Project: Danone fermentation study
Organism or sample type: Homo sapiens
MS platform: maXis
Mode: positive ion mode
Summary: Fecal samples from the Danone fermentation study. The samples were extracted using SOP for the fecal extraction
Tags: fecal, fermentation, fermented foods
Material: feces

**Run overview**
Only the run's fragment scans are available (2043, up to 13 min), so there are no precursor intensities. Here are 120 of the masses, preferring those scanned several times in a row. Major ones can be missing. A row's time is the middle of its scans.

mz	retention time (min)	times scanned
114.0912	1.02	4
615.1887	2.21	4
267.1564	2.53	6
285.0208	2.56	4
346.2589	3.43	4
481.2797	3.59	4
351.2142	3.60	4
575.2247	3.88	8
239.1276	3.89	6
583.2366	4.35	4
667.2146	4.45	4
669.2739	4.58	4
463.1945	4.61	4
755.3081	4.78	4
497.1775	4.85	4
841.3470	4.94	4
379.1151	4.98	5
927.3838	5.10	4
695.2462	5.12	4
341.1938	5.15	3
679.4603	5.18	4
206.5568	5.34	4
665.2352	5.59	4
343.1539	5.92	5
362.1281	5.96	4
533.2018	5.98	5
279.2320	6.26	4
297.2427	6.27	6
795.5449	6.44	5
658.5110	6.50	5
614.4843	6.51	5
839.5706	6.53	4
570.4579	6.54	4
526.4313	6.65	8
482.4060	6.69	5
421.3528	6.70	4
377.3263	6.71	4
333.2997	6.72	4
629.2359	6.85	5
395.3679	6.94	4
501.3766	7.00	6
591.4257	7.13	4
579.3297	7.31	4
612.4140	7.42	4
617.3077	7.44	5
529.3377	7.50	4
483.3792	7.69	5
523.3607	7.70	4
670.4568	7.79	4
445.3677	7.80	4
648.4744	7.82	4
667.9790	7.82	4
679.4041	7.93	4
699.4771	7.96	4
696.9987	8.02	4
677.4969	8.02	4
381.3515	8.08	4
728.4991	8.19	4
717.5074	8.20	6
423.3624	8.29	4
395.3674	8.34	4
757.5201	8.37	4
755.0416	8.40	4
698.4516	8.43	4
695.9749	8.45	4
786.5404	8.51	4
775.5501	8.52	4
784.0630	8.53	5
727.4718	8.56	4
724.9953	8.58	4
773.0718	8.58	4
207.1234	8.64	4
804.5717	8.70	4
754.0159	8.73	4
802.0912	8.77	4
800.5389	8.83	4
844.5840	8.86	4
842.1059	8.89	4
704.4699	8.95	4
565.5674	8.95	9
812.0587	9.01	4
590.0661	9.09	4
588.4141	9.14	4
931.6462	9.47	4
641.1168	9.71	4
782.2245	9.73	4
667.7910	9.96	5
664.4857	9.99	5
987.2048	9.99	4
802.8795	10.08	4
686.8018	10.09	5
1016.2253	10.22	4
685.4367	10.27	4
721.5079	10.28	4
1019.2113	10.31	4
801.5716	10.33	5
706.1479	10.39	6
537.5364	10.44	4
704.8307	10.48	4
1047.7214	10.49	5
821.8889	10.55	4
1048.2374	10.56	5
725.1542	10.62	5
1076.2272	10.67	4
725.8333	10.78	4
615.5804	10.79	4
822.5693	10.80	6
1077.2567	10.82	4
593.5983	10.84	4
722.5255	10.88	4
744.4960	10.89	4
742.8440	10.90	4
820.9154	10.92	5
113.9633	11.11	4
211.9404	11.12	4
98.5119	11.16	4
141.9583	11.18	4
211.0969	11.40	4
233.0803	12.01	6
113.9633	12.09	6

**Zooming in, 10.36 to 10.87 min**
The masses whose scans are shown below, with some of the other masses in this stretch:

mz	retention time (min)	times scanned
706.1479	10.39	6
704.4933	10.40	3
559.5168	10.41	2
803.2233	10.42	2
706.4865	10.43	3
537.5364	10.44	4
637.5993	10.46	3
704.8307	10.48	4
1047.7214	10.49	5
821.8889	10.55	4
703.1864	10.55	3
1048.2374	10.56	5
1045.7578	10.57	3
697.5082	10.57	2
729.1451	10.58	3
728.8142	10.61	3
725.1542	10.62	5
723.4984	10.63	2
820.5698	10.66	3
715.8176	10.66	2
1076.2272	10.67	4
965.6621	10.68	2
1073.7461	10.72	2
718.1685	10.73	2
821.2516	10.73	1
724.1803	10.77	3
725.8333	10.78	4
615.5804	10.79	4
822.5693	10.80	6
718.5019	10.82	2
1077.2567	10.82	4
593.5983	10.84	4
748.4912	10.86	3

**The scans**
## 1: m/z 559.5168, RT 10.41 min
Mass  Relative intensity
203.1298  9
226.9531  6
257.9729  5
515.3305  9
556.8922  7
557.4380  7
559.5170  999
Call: Ion formula C34H68N2NaO2+; adduct and structure open. This ion alone may not settle the call.

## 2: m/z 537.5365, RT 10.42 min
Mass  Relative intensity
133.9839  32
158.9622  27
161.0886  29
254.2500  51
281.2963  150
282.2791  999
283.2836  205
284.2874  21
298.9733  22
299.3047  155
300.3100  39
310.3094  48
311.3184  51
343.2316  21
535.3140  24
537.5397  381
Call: Tentatively N-[2-(hexadecanoylamino)ethyl]hexadecanamide, CCCCCCCCCCCCCCCC(=O)NCCNC(=O)CCCCCCCCCCCCCCC or a related isomer (C34H68N2O2, [M+H]+). This scan alone may not settle the call.
Peak assignments:
- m/z 537.5397 C34H69N2O2+ precursor
- m/z 310.3094 C20H40NO+
- m/z 299.3047 C18H39N2O+
- m/z 282.2791 C18H36NO+
- m/z 281.2963 C18H37N2+

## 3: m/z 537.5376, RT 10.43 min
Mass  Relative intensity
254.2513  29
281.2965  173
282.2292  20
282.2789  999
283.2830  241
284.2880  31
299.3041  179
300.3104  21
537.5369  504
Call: Tentatively N-[2-(hexadecanoylamino)ethyl]hexadecanamide, CCCCCCCCCCCCCCCC(=O)NCCNC(=O)CCCCCCCCCCCCCCC or a related isomer (C34H68N2O2, [M+H]+). This scan alone may not settle the call.
Peak assignments:
- m/z 537.5369 C34H69N2O2+ precursor
- m/z 299.3041 C18H39N2O+
- m/z 282.2789 C18H36NO+

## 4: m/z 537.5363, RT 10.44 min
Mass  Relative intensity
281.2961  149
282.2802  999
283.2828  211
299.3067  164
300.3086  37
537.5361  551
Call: Tentatively N-[2-(hexadecanoylamino)ethyl]hexadecanamide, CCCCCCCCCCCCCCCC(=O)NCCNC(=O)CCCCCCCCCCCCCCC or a related isomer (C34H68N2O2, [M+H]+).
Peak assignments:
- m/z 537.5361 C34H69N2O2+ precursor
- m/z 299.3067 C18H39N2O+
- m/z 282.2802 C18H36NO+
- m/z 281.2961 C18H37N2+

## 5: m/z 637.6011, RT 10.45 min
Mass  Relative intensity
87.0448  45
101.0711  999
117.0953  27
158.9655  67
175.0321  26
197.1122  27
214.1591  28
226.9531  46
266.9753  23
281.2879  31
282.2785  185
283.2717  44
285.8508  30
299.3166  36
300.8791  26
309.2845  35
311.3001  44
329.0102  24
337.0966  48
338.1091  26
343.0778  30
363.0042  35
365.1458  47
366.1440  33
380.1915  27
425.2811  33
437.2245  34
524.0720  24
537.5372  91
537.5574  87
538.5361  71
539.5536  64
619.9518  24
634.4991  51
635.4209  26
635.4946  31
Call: Likely inorganic or metal-containing ion. This scan alone may not settle the call.

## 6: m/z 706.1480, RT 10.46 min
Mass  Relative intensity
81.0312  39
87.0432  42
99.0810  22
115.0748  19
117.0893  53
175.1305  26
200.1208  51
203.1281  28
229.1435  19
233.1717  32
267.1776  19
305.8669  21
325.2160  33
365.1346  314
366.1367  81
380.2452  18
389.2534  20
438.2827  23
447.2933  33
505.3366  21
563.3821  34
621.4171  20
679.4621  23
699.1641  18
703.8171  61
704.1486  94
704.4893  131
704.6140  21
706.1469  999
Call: Low-mass fragments fit 99.0810 C6H11O+, 87.0432 C4H7O2+.

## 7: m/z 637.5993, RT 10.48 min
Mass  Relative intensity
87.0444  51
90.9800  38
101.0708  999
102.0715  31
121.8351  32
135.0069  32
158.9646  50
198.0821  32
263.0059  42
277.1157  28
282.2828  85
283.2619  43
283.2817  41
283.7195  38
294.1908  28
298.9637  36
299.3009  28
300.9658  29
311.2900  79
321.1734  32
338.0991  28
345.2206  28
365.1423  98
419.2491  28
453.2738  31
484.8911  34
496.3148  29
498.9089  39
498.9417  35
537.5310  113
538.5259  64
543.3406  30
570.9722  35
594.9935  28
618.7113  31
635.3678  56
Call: Likely inorganic or metal-containing ion. This scan alone may not settle the call.

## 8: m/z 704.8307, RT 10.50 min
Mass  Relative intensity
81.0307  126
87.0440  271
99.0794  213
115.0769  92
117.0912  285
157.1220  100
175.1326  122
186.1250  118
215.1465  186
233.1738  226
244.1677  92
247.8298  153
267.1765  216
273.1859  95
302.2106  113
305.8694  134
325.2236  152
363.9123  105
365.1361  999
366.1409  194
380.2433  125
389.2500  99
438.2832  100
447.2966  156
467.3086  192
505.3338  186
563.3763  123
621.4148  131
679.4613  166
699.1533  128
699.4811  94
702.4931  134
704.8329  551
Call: Low-mass fragments fit 117.0912 C6H13O2+, 87.0440 C4H7O2+.

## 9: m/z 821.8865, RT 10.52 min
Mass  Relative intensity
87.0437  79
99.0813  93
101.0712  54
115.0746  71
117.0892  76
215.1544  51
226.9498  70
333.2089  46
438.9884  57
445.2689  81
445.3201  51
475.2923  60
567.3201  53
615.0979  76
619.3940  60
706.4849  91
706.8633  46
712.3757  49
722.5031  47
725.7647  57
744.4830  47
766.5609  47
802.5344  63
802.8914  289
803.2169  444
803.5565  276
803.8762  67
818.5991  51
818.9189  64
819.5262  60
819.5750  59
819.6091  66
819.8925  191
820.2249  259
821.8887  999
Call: Mass differences fit H2O to 803.8762. Low-mass fragments fit 101.0712 C4H9N2O+, 87.0437 C4H7O2+.

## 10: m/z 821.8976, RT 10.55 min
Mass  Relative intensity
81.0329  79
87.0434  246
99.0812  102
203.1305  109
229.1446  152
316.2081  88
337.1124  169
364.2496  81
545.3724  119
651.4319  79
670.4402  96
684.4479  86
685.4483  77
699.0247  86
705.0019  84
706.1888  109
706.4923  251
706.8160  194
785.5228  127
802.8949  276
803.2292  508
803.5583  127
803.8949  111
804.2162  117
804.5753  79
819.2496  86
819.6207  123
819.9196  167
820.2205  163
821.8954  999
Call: Low-mass fragments fit 99.0812 C6H11O+, 87.0434 C4H7O2+.

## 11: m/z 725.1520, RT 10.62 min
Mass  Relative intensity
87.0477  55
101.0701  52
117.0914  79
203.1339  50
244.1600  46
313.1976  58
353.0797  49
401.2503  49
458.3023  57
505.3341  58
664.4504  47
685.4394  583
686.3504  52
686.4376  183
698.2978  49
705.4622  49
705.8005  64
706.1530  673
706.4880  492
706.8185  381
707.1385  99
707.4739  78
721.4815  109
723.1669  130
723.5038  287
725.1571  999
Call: Mass differences fit H2O to 707.1385. Low-mass fragments fit 117.0914 C6H13O2+, 101.0701 C4H9N2O+.

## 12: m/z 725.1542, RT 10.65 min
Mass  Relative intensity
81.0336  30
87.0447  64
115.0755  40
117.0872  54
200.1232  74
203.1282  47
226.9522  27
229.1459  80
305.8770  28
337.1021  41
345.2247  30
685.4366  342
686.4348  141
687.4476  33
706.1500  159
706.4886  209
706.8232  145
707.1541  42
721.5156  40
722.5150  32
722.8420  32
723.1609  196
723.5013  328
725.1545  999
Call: Low-mass fragments fit 115.0755 C6H11O2+, 87.0447 C4H7O2+, 81.0336 C5H5O+.

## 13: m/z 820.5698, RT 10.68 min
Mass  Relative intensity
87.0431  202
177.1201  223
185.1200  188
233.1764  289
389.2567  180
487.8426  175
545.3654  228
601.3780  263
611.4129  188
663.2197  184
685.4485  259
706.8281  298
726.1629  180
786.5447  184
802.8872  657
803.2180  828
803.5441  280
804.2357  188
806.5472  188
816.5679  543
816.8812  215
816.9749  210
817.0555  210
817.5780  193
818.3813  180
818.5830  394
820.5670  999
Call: Mass differences fit NH3 to 803.5441. Low-mass fragments fit 87.0431 C4H7O2+.

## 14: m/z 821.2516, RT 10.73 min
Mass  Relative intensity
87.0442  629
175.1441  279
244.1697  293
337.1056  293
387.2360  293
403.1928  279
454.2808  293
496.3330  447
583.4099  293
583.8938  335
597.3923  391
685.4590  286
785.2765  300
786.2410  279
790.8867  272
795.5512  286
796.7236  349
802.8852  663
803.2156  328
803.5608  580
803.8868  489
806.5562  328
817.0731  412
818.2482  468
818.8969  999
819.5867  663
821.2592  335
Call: Best ion formula, uncertain: C34H46NO22+. What was isolated is the M+1 isotope of that ion.

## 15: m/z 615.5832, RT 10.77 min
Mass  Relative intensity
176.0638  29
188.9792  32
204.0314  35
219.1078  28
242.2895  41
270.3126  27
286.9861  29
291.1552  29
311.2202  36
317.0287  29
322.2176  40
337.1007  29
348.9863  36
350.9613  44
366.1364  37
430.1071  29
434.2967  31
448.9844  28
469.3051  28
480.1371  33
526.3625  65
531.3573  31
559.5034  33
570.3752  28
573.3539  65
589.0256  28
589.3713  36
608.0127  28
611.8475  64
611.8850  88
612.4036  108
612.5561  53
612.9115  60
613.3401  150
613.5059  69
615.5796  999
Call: Best ion formula, uncertain: C38H76N2NaO2+. This ion alone may not settle the call.

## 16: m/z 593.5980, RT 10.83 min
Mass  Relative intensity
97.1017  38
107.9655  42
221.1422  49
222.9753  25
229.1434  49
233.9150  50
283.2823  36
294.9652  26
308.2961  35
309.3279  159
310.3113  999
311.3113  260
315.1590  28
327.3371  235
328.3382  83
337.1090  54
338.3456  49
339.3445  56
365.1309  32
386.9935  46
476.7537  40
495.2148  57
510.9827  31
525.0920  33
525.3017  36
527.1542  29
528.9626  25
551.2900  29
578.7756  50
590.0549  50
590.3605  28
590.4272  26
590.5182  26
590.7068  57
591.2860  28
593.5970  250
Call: Tentatively CCCCCCCCCCCCCCCCCC(=O)NCCNC(=O)CCCCCCCCCCCCCCCCC or a related isomer (C38H76N2O2, [M+H]+). This scan alone may not settle the call.
Peak assignments:
- m/z 593.5970 C38H77N2O2+ precursor
- m/z 327.3371 C20H43N2O+
- m/z 310.3113 C20H40NO+

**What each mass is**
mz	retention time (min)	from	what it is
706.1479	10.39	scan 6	no label
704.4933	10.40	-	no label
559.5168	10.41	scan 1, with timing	probably [M+Na]+ of the molecule that gives 537.5364 (tentatively N-[2-(hexadecanoylamino)ethyl]hexadecanamide or an isomer), usually a lab contaminant
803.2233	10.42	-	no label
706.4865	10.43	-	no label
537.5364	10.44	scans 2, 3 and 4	tentatively N-[2-(hexadecanoylamino)ethyl]hexadecanamide or an isomer, C34H68N2O2 [M+H]+, usually a lab contaminant
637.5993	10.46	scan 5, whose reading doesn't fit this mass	no label
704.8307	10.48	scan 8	no label
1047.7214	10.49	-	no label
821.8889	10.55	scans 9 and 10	no label
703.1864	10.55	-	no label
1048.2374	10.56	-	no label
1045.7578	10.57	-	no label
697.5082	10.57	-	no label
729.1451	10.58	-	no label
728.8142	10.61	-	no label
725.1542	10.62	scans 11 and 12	no label
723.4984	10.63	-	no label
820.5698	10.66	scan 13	no label
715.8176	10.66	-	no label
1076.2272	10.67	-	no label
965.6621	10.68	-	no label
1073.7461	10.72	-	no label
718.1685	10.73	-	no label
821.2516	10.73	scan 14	perhaps an isotope peak of C34H46NO22+
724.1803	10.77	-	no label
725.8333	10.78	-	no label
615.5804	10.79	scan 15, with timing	probably [M+Na]+ of the molecule that gives 593.5983 (C38H76N2O2), usually a lab contaminant
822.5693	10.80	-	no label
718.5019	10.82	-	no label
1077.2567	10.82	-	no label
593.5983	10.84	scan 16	tentatively CCCCCCCCCCCCCCCCCC(=O)NCCNC(=O)CCCCCCCCCCCCCCCCC or an isomer, C38H76N2O2 [M+H]+, usually a lab contaminant
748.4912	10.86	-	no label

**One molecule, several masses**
- At 10.44 min, 2 masses probably come from one molecule, tentatively N-[2-(hexadecanoylamino)ethyl]hexadecanamide or an isomer (C34H68N2O2), usually a lab contaminant: 537.5364 [M+H]+ and 559.5168 [M+Na]+.
- At 10.84 min, 2 masses probably come from one molecule, tentatively CCCCCCCCCCCCCCCCCC(=O)NCCNC(=O)CCCCCCCCCCCCCCCCC or an isomer (C38H76N2O2), usually a lab contaminant: 593.5983 [M+H]+ and 615.5804 [M+Na]+.